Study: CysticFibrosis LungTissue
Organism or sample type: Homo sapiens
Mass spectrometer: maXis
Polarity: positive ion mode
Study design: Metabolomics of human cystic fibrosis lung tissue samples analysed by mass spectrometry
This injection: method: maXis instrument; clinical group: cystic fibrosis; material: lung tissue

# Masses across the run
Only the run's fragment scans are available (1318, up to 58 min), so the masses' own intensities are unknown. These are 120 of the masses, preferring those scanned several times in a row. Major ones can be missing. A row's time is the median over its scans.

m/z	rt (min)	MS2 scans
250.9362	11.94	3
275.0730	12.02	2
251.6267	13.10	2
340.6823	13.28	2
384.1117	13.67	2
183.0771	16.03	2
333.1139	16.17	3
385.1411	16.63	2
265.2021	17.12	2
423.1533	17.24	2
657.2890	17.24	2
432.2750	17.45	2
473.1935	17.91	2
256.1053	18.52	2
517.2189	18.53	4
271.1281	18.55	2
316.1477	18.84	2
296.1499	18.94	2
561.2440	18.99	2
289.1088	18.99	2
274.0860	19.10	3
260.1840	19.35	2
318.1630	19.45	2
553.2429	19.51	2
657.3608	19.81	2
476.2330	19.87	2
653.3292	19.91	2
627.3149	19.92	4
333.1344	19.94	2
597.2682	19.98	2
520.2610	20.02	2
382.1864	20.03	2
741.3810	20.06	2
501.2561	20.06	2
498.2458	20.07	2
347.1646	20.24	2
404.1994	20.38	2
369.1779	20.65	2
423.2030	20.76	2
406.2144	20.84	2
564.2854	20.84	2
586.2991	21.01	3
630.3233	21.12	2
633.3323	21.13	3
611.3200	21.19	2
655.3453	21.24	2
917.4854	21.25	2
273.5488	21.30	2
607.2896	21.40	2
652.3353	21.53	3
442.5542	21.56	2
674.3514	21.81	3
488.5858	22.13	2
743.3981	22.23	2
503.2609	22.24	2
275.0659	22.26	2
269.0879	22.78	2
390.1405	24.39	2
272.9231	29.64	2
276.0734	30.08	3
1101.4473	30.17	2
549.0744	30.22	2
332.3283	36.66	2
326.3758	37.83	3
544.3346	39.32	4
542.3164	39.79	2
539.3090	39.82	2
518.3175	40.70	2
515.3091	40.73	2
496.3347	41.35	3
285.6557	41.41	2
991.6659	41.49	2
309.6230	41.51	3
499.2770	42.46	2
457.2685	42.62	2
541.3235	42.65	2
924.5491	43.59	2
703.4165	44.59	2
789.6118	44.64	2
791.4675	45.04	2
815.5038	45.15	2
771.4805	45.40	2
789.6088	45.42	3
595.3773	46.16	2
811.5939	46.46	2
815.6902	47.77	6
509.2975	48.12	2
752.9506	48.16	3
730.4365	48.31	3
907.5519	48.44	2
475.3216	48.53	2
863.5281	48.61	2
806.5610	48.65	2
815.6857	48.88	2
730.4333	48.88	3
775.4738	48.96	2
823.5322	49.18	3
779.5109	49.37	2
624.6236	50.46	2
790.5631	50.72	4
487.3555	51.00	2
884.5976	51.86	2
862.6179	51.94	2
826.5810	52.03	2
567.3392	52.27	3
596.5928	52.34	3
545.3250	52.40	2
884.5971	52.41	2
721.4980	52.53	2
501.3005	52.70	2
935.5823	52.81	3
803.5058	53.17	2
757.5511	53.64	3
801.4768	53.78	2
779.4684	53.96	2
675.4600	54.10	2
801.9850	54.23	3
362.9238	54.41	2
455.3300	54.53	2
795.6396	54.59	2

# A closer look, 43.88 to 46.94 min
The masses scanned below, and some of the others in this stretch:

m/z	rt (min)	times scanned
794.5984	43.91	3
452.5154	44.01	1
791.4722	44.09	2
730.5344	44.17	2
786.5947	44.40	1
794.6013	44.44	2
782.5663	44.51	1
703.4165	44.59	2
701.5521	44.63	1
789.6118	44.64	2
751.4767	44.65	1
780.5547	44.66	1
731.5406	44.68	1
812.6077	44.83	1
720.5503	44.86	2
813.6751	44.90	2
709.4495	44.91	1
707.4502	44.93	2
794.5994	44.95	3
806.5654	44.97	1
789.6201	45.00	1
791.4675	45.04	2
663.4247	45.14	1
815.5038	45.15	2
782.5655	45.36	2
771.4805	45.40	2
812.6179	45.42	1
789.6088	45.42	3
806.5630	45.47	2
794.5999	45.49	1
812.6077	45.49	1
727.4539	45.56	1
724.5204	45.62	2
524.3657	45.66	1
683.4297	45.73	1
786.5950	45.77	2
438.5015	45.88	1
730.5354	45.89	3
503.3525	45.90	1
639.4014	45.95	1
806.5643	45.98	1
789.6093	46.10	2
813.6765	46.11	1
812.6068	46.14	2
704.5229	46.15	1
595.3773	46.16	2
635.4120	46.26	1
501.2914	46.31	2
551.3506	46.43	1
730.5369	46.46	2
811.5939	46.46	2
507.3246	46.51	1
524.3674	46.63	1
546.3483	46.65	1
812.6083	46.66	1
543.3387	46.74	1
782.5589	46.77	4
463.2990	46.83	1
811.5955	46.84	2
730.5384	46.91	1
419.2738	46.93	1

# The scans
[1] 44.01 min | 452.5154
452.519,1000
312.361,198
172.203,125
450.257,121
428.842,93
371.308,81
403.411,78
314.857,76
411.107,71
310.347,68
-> Tentative composition C31H66N+.

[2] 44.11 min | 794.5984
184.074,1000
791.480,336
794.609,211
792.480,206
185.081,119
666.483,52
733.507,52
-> Likely the lipid PC O-38:5 (C46H84NO7P, [M+H]+). Confidence 0.80.
Annotated peaks:
185.081: C9H13O4+
666.483: C38H69NO6P+
794.609: C46H85NO7P+ (precursor)

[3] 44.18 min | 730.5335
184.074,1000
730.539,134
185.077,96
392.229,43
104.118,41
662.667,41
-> C40H77NO8P+; most likely C40H76NO8P as [M+H]+. No structure assigned. Confidence 0.81.

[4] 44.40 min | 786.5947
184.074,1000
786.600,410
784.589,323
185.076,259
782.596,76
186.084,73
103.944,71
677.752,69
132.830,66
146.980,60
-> Tentative composition C44H85NO8P+. This scan alone may not settle the call. Confidence 0.66.

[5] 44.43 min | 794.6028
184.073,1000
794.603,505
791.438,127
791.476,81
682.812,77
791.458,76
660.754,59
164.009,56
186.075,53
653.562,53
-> C46H85NO7P+; most likely C46H84NO7P as [M+H]+. No structure assigned. Confidence 0.75.
Annotated peaks:
184.073: C5H15NO4P+
653.562: C40H78O4P+
794.603: C46H85NO7P+ (precursor)

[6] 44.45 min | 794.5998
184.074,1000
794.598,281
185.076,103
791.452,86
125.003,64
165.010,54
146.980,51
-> Tentative composition C46H85NO7P+. Confidence 0.63. Likely class: Glycerophospholipids.
Annotated peaks:
184.074: C5H15NO4P+
794.598: C46H85NO7P+ (precursor)

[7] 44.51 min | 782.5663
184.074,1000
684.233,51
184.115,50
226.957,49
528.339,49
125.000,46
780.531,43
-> C44H81NO8P+; most likely C44H80NO8P as [M+H]+. No structure assigned. Confidence 0.80.
Annotated peaks:
125.000: C2H6O4P+
528.339: C28H51NO6P+

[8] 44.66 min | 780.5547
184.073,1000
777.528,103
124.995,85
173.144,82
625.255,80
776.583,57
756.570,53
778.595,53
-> C44H79NO8P+; most likely C44H78NO8P as [M+H]+. No structure assigned. Confidence 0.80.
Annotated peaks:
184.073: C5H15NO4P+

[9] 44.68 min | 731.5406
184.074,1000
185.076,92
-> Composition C40H77NO8P+; not identified further. What was isolated is the M+1 isotope of that ion. Confidence 0.92.

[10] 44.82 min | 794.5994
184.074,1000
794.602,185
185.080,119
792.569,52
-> Likely the lipid PC O-38:5 (C46H84NO7P, [M+H]+). Confidence 0.83.

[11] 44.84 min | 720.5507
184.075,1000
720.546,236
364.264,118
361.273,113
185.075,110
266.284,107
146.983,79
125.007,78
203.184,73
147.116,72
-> Likely the lipid PC 31:0 (C39H78NO8P, [M+H]+). Confidence 0.74.
Annotated peaks:
146.983: C4H4O4P+
147.116: C11H15+
266.284: C18H36N+
361.273: C23H37O3+

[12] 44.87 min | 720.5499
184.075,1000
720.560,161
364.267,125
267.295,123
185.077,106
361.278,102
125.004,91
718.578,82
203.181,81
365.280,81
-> C39H79NO8P+; most likely C39H78NO8P as [M+H]+. No structure assigned. Confidence 0.81.
Annotated peaks:
203.181: C15H23+
720.560: C39H79NO8P+ (precursor)

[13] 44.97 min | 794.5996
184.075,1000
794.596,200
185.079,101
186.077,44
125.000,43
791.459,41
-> Likely the lipid PC O-38:5 (C46H84NO7P, [M+H]+). Confidence 0.84.
Annotated peaks:
125.000: C2H6O4P+

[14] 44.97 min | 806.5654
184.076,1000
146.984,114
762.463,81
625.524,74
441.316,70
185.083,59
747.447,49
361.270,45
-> C46H81NO8P+; most likely C46H80NO8P as [M+H]+. No structure assigned. Confidence 0.90.
Annotated peaks:
146.984: C4H4O4P+

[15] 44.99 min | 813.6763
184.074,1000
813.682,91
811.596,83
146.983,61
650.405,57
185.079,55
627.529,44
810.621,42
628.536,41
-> Likely the lipid SM 42:2;O2 (C47H93N2O6P, [M+H]+). Confidence 0.88.
Annotated peaks:
146.983: C4H4O4P+
813.682: C47H94N2O6P+ (precursor)

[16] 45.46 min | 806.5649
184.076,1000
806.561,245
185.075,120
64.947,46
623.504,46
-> Composition C46H81NO8P+; not identified further. Confidence 0.92.
Annotated peaks:
184.076: C12H10NO+
806.561: C46H81NO8P+ (precursor)

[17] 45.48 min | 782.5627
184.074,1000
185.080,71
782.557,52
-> Tentative composition C42H82NNaO8P+. This ion alone may not settle the call. Confidence 0.72.

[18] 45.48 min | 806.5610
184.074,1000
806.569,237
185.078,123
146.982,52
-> Tentative composition C46H81NO8P+. This scan alone may not settle the call. Confidence 0.84.

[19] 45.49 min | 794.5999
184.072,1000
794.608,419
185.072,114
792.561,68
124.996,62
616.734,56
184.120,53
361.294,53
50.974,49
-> Likely the lipid PC O-38:5 (C46H84NO7P, [M+H]+). Confidence 0.83.
Annotated peaks:
184.072: C5H15NO4P+
794.608: C46H85NO7P+ (precursor)

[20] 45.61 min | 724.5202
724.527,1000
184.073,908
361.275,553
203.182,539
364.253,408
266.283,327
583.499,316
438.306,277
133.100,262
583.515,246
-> Tentative composition C41H75NO7P+. Confidence 0.56.
Annotated peaks:
133.100: C10H13+
184.073: C5H15NO4P+
203.182: C15H23+
266.283: C18H36N+
361.275: C23H37O3+
724.527: C41H75NO7P+ (precursor)

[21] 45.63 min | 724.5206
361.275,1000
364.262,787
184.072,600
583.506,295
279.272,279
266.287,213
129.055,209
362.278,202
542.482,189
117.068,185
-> Tentative composition C41H75NO7P+. Confidence 0.80.
Annotated peaks:
129.055: C6H9O3+
184.072: C5H15NO4P+
266.287: C18H36N+
361.275: C23H37O3+
583.506: C39H67O3+

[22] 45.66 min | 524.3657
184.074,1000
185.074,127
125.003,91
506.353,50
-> Composition C26H55NO7P+; not identified further. Confidence 1.00. Likely class: Glycerophospholipids.

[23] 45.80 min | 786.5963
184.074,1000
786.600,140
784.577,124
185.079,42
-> Composition C44H85NO8P+; not identified further. This scan alone may not settle the call. Confidence 0.94.

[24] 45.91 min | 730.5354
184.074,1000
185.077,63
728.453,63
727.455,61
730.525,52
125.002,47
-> C40H77NO8P+; most likely C40H76NO8P as [M+H]+. No structure assigned. Confidence 0.91.
Annotated peaks:
125.002: C2H6O4P+

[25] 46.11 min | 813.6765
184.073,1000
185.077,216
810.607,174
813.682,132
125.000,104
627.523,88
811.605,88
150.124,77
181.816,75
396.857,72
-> C47H94N2O6P+; most likely C47H93N2O6P as [M+H]+. No structure assigned. Confidence 0.92. Likely class: Sphingolipids.
Annotated peaks:
125.000: C2H6O4P+
184.073: C5H15NO4P+
627.523: C36H72N2O4P+
813.682: C47H94N2O6P+ (precursor)

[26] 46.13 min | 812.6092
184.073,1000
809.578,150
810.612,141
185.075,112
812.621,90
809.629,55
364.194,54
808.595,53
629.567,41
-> C46H87NO8P+; most likely C46H86NO8P as [M+H]+. No structure assigned. Confidence 0.96.
Annotated peaks:
184.073: C5H15NO4P+
812.621: C46H87NO8P+ (precursor)

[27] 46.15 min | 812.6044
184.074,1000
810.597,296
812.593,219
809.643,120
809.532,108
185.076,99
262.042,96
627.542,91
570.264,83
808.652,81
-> A weak lead: PC 38:4, C46H84NO8P, [M+H]+. What was isolated is the M+2 isotope of that ion. Confidence 0.58.

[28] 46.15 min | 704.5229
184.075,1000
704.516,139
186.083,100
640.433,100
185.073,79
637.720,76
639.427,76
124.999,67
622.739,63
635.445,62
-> C38H75NO8P+; most likely C38H74NO8P as [M+H]+. No structure assigned. Confidence 0.77.
Annotated peaks:
124.999: C2H6O4P+
704.516: C38H75NO8P+ (precursor)

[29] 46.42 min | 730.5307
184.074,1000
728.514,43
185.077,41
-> C40H77NO8P+; most likely C40H76NO8P as [M+H]+. No structure assigned. Confidence 0.93. Likely class: Glycerophospholipids.

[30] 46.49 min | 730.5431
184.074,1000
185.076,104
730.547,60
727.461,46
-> Tentative composition C40H77NO8P+. Confidence 0.77. Likely class: Glycerophospholipids.

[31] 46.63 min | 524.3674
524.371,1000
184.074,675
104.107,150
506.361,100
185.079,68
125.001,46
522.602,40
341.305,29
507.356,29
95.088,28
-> Tentative composition C26H55NO7P+. Confidence 0.89. Likely class: Glycerophospholipids. This scan alone may not settle the call.
Annotated peaks:
104.107: C5H14NO+
125.001: C2H6O4P+
341.305: C21H41O3+
506.361: C26H53NO6P+ loss of H2O
524.371: C26H55NO7P+ (precursor)

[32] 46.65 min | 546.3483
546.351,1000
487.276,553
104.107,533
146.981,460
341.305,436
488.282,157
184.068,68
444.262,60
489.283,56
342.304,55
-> A weak lead: LPC 18:0, C26H54NO7P, [M+Na]+. Confidence 0.53.
Annotated peaks:
104.107: C5H14NO+
146.981: C2H5NaO4P+
341.305: C21H41O3+
487.276: C23H45NaO7P+ loss of C3H9N
546.351: C26H54NNaO7P+ (precursor)

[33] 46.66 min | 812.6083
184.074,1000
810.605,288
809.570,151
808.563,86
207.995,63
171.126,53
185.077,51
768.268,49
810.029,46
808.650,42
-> Lipid PC 38:3 (C46H86NO8P, [M+H]+); chains and positions are not fixed. Confidence 1.00.

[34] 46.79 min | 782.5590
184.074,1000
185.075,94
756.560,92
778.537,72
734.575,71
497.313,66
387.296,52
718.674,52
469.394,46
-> Tentative composition C44H81NO8P+. Confidence 0.66.
Annotated peaks:
184.074: C5H15NO4P+
756.560: C42H79NO8P+ loss of C2H2

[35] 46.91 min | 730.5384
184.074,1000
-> Composition C40H77NO8P+; not identified further. Confidence 1.00.

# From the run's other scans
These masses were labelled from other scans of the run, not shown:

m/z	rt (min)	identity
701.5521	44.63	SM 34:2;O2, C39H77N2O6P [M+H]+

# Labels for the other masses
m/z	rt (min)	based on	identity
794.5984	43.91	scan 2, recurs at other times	likely PC O-38:5, C46H84NO7P [M+H]+ (perhaps background, or a peak's tail)
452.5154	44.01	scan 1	tentatively C31H66N+
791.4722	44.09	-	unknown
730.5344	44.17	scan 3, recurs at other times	probably C40H76NO8P [M+H]+ (perhaps background, or a peak's tail)
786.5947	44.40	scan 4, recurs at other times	tentatively C44H85NO8P+ (perhaps background, or a peak's tail)
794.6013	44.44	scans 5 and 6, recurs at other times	probably C46H84NO7P [M+H]+ (perhaps background, or a peak's tail)
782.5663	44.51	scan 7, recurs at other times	probably C44H80NO8P [M+H]+ (perhaps background, or a peak's tail)
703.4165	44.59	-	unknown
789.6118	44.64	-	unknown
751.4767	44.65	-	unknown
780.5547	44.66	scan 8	probably C44H78NO8P [M+H]+
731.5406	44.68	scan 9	perhaps an isotope peak of C40H77NO8P+
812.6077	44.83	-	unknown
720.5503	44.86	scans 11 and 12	likely PC 31:0, C39H78NO8P [M+H]+
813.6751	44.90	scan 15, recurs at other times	likely SM 42:2;O2, C47H93N2O6P [M+H]+ (perhaps background, or a peak's tail)
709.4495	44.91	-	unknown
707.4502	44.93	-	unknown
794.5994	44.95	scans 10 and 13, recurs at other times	likely PC O-38:5, C46H84NO7P [M+H]+ (perhaps background, or a peak's tail)
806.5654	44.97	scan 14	probably C46H80NO8P [M+H]+
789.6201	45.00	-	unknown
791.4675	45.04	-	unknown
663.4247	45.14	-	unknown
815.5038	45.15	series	likely a PEG-type polymer or detergent, in a series with steps of C2H4O
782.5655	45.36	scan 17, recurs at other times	tentatively C42H82NNaO8P+ (perhaps background, or a peak's tail)
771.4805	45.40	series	likely a PEG-type polymer or detergent, in a series with steps of C2H4O
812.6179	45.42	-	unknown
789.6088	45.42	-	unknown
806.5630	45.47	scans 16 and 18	C46H81NO8P+
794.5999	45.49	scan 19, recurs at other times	likely PC O-38:5, C46H84NO7P [M+H]+ (perhaps background, or a peak's tail)
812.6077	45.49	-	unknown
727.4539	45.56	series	likely a PEG-type polymer or detergent, in a series with steps of C2H4O
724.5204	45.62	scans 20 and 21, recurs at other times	tentatively C41H75NO7P+ (perhaps background, or a peak's tail)
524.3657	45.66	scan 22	C26H55NO7P+
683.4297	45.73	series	likely a PEG-type polymer or detergent, in a series with steps of C2H4O
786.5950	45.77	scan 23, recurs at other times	probably C44H85NO8P+ (perhaps background, or a peak's tail)
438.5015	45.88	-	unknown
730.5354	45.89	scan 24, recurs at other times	probably C40H76NO8P [M+H]+ (perhaps background, or a peak's tail)
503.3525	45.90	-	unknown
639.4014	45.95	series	likely a PEG-type polymer or detergent, in a series with steps of C2H4O
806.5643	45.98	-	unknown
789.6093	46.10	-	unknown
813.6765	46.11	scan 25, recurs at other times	probably C47H93N2O6P [M+H]+ (perhaps background, or a peak's tail)
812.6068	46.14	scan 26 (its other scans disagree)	probably C46H86NO8P [M+H]+
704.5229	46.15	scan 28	probably C38H74NO8P [M+H]+
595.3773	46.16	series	likely a PEG-type polymer or detergent, in a series with steps of C2H4O
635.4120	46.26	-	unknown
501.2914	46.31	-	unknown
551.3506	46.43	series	likely a PEG-type polymer or detergent, in a series with steps of C2H4O
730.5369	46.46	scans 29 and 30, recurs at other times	probably C40H76NO8P [M+H]+ (perhaps background, or a peak's tail)
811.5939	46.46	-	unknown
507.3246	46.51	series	likely a PEG-type polymer or detergent, in a series with steps of C2H4O
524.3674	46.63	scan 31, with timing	probably [M+H]+ of the molecule that gives 546.3483 (tentatively LPC 18:0)
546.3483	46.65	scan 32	tentatively LPC 18:0, C26H54NO7P [M+Na]+
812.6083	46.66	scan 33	PC 38:3, C46H86NO8P [M+H]+
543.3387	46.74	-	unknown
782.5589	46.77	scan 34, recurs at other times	tentatively C44H81NO8P+ (perhaps background, or a peak's tail)
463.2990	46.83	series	likely a PEG-type polymer or detergent, in a series with steps of C2H4O
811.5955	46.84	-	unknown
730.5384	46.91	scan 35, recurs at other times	C40H77NO8P+ (perhaps background, or a peak's tail)
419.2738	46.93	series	likely a PEG-type polymer or detergent, in a series with steps of C2H4O

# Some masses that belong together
- At 46.65 min, 2 masses probably come from one molecule, tentatively LPC 18:0 (C26H54NO7P): 546.3483 [M+Na]+ and 524.3674 [M+H]+.